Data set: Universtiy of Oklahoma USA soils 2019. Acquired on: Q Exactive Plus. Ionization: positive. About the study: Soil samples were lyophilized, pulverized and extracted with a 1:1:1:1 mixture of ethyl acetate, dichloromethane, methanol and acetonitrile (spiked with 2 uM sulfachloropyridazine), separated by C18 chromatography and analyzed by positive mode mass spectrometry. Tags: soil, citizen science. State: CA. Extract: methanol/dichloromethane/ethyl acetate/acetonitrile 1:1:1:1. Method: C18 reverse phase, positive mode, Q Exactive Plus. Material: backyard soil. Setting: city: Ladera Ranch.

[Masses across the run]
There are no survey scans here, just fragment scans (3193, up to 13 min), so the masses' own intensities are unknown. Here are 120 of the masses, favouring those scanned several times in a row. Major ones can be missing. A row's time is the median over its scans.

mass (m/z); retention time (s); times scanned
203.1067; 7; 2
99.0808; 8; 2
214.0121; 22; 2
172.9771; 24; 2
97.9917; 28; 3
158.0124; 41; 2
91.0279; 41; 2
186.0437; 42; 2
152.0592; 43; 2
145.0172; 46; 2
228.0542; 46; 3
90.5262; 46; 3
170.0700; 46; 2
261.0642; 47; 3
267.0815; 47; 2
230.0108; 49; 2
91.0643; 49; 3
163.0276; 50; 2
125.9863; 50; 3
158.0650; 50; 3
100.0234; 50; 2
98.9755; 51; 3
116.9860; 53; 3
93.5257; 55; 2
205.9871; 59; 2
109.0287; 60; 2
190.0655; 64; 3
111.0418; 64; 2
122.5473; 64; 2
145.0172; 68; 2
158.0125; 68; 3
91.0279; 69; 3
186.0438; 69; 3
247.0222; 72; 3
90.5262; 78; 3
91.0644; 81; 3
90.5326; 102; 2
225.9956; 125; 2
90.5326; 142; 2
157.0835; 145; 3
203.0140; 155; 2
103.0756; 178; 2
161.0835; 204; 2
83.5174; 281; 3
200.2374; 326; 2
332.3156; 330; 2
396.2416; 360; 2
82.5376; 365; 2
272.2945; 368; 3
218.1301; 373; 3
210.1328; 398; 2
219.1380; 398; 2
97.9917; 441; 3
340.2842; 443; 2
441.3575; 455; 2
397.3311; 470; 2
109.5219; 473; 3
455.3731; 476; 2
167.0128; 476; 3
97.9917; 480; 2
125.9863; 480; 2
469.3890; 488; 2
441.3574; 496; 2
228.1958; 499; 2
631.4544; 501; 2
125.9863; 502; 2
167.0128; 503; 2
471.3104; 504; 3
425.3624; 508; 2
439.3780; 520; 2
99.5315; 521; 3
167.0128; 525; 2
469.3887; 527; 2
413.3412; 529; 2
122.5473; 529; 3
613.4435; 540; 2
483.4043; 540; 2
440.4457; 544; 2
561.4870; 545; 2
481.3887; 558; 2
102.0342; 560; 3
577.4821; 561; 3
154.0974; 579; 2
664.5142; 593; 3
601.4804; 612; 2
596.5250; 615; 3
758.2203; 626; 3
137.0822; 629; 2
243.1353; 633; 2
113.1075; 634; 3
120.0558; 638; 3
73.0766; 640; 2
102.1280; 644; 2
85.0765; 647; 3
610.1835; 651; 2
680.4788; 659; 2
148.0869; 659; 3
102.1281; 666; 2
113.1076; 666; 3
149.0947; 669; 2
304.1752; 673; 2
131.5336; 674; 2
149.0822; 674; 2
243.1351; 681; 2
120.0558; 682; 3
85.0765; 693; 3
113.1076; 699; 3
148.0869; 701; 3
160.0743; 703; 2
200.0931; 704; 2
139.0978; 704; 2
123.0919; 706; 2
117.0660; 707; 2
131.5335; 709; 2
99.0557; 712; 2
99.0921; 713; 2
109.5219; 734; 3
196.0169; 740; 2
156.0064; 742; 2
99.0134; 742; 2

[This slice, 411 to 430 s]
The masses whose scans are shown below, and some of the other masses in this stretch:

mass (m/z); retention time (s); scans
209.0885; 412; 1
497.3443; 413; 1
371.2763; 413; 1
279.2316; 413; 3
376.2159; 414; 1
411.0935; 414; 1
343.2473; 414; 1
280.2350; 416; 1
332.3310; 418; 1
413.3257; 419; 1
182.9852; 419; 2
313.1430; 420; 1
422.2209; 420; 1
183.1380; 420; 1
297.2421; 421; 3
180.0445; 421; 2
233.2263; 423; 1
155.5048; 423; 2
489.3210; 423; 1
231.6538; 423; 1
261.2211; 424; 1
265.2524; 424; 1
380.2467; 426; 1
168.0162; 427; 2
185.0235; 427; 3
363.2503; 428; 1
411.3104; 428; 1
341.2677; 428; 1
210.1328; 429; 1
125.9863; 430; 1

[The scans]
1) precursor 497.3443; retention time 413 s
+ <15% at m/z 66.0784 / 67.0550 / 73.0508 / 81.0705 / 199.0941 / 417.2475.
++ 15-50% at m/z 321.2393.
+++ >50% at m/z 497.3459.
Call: By mass alone: 81.0705 C6H9+.

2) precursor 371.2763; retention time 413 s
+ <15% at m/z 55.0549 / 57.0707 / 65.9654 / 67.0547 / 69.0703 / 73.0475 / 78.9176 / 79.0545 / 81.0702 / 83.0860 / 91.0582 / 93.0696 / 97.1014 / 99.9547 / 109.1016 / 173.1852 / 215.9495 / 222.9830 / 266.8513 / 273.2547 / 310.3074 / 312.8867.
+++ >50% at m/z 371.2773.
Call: By mass alone: 109.1016 C8H13+, 83.0860 C6H11+, 81.0702 C6H9+, 69.0703 C5H9+, 67.0547 C5H7+.

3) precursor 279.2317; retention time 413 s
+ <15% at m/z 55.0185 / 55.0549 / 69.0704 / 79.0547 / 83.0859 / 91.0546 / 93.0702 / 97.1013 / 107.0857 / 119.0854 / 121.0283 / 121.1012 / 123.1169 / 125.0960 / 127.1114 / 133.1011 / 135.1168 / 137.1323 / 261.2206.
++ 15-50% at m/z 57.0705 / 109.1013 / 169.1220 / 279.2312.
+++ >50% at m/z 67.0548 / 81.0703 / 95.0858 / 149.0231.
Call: Peaks explained: 169.1220 C10H17O2+, 109.1013 C8H13+, 95.0858 C7H11+, 81.0703 C6H9+, 67.0548 C5H7+, 57.0705 C4H9+. Ion formula C18H31O2+; adduct and structure open. Class: Fatty Acyls.

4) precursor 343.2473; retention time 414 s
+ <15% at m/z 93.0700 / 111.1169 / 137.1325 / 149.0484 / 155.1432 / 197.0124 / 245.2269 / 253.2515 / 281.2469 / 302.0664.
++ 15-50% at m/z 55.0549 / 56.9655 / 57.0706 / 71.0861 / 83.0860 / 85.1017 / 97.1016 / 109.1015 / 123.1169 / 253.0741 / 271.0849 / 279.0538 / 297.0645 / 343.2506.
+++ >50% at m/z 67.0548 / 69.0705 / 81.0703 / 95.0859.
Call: Assigned product ions: 95.0859 C7H11+, 81.0703 C6H9+, 67.0548 C5H7+. Ion formula probably C19H35O5+.
Structure candidates for C19H34O5 [M+H]+, most likely first:
[2-(hydroxymethyl)-5-oxooxolan-3-yl] tetradecanoate, CCCCCCCCCCCCCC(=O)OC1CC(=O)OC1CO (0.07)
13-Hydroxy-9-methoxy-10-oxo-11-octadecenoic acid, CCCCCC(O)C=CC(=O)C(CCCCCCCC(=O)O)OC (0.04)
2,2,14,14-tetramethyl-8-oxopentadecanedioic acid, CC(C)(CCCCCC(=O)CCCCCC(C)(C)C(=O)O)C(=O)O (0.04)
other (0.85)

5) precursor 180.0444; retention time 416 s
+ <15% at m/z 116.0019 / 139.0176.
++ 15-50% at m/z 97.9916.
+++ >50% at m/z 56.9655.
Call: Reads as calcium adduct ion (CaC6H10N3O+).

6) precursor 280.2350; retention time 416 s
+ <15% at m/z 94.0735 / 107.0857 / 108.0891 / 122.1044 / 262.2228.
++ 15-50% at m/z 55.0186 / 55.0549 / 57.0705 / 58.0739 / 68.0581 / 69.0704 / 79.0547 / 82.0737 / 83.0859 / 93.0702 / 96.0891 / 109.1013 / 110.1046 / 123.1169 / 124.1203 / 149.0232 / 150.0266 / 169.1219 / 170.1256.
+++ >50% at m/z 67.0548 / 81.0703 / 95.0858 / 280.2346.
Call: Tentatively the lipid FA 18:2;O (C18H32O3, [M+H-H2O]+). What was isolated is the M+1 isotope of that ion.

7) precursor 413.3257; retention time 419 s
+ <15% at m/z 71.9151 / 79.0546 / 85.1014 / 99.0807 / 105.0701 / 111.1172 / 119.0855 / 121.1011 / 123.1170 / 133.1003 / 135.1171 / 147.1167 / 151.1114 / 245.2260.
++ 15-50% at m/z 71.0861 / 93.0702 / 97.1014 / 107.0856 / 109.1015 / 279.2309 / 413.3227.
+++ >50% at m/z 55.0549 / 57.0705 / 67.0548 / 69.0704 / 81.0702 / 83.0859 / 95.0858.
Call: Fragment formulas: 95.0858 C7H11+, 81.0702 C6H9+, 69.0704 C5H9+, 57.0705 C4H9+. Ion formula C24H45O5+; adduct and structure open.

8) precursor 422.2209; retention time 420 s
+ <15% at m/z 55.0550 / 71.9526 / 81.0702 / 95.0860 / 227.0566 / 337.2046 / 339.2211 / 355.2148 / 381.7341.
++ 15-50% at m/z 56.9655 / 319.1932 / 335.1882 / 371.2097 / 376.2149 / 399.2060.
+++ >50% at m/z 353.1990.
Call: Ranked ion formulas (unconfirmed): C19H36NO7S+ 0.59. The first would be C19H35NO7S as [M+H]+. Under C19H36NO7S+: assigned product ions: 353.1990 C16H33O6S+, 335.1882 C16H31O5S+.

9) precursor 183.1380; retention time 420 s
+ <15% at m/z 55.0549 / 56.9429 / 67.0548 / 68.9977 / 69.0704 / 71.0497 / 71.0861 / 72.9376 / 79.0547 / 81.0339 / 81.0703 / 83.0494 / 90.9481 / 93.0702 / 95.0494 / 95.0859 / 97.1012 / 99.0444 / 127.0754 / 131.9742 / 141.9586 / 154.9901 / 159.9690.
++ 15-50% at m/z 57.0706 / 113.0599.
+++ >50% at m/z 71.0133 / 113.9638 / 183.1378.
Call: Precursor loses C4H8 to 127.0754. Peaks explained: 113.0599 C6H9O2+, 81.0703 C6H9+, 71.0133 C3H3O2+, 57.0706 C4H9+. Ion C11H19O2+, likely [M+H]+ of C11H18O2; structure open.

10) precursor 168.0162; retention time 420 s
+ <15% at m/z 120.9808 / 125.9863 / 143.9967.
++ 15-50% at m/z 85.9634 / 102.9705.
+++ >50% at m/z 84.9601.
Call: Likely inorganic or metal-containing ion.

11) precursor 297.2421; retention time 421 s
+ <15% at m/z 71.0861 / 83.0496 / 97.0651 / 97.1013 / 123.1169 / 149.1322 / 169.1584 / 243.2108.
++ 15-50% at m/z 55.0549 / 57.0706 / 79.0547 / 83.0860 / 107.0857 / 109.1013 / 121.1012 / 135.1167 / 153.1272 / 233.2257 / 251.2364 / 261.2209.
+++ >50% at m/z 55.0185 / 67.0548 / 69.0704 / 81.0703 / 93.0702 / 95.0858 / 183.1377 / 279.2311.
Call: Assigned ions: 183.1377 C11H19O2+, 81.0703 C6H9+, 69.0704 C5H9+, 67.0548 C5H7+. Ion formula C18H33O3+; adduct and structure open.

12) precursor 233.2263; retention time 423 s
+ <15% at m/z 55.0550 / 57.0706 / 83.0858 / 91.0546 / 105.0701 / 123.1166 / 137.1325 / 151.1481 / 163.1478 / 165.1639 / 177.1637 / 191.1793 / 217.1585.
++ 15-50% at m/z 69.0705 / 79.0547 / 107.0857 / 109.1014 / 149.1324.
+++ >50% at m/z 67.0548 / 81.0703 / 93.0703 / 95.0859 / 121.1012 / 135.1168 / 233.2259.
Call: Peaks explained: 121.1012 C9H13+, 67.0548 C5H7+. Ion formula C17H29+; adduct and structure open.

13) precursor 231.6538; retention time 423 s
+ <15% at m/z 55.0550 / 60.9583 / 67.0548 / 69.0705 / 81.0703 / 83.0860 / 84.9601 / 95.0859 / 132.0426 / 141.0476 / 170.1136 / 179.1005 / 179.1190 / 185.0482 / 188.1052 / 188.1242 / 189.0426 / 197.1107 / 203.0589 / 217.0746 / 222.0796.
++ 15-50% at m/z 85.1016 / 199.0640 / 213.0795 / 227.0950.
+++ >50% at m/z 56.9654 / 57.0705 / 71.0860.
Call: Unassigned.

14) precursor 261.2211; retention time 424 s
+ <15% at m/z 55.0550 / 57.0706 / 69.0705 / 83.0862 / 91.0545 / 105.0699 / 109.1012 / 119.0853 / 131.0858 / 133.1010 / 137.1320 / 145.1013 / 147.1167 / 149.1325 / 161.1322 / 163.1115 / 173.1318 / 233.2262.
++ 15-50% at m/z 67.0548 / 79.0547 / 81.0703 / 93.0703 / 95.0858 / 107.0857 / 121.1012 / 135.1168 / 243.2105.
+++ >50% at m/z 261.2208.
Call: Peaks explained: 243.2105 C18H27+, 81.0703 C6H9+. Ion formula C18H29O+; adduct and structure open.

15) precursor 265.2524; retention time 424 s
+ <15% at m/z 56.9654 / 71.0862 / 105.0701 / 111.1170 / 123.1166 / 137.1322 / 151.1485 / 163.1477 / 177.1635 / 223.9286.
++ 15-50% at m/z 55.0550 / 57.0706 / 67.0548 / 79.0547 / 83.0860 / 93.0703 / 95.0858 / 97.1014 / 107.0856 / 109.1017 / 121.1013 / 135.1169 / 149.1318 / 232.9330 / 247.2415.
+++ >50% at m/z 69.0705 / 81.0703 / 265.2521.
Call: Assigned ions: 247.2415 C18H31+, 95.0858 C7H11+, 83.0860 C6H11+, 81.0703 C6H9+, 69.0705 C5H9+, 55.0550 C4H7+. Ion formula C18H33O+; adduct and structure open. Class: Fatty Acyls.

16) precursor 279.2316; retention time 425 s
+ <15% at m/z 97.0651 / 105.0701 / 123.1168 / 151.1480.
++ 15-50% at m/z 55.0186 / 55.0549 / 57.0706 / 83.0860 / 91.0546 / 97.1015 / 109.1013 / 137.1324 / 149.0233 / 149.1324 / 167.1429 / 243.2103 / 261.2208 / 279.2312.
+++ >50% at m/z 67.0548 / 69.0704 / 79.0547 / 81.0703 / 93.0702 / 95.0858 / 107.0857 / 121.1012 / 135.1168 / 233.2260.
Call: Peaks explained: 95.0858 C7H11+, 93.0702 C7H9+, 81.0703 C6H9+, 67.0548 C5H7+. Ion formula C18H31O2+; adduct and structure open. Class: Fatty Acyls.

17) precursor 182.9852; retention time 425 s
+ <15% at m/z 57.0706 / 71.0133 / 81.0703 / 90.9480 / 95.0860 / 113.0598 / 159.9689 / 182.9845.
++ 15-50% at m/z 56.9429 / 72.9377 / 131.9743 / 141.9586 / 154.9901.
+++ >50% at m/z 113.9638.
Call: Likely inorganic or metal-containing ion.

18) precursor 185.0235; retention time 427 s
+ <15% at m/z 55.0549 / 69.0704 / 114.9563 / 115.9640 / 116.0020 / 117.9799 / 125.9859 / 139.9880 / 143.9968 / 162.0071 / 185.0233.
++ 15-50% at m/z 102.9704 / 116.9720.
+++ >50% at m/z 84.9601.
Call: Likely inorganic or metal-containing ion.

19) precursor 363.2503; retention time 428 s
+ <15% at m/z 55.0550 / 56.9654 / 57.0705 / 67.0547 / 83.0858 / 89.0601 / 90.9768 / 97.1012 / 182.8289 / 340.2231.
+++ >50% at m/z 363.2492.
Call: Ion formula C20H36NaO4+; adduct and structure open. Another ion of the same compound would help confirm this.

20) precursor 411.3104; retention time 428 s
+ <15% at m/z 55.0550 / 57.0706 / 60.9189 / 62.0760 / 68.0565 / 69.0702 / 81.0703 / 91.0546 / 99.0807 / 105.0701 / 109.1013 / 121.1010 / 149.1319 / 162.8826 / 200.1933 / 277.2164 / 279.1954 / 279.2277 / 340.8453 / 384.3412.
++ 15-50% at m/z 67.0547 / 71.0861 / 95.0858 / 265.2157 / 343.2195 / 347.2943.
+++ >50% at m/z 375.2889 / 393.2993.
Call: Ion formula C24H43O5+; adduct and structure open.

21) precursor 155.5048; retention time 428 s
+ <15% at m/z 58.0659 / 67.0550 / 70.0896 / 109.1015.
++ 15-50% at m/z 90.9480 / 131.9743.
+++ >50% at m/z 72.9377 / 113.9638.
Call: Likely inorganic or metal-containing ion.

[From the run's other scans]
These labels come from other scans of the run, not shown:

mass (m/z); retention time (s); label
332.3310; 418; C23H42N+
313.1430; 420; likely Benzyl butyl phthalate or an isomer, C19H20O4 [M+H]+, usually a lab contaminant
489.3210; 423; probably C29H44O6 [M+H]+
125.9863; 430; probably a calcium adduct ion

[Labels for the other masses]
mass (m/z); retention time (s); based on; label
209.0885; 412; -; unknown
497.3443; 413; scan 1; unknown
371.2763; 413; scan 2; unknown
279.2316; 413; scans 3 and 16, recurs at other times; C18H31O2+ (perhaps background, or a peak's tail)
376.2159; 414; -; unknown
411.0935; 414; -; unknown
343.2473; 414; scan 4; tentatively C19H35O5+
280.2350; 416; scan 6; perhaps an isotope peak of C18H31O2+
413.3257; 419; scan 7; C24H45O5+
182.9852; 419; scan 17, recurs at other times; probably an inorganic or metal-containing ion (perhaps background, or a peak's tail)
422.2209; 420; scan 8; unknown
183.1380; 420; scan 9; probably C11H18O2 [M+H]+
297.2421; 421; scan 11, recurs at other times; C18H33O3+ (perhaps background, or a peak's tail)
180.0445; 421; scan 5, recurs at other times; probably a calcium adduct ion (perhaps background, or a peak's tail)
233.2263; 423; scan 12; C17H29+
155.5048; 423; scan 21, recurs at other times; probably an inorganic or metal-containing ion (perhaps background, or a peak's tail)
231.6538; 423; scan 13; unknown
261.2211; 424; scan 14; C18H29O+
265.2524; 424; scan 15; C18H33O+
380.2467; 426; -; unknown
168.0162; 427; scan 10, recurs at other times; probably an inorganic or metal-containing ion (perhaps background, or a peak's tail)
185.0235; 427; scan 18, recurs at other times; probably an inorganic or metal-containing ion (perhaps background, or a peak's tail)
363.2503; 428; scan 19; probably C20H36NaO4+
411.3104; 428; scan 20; C24H43O5+
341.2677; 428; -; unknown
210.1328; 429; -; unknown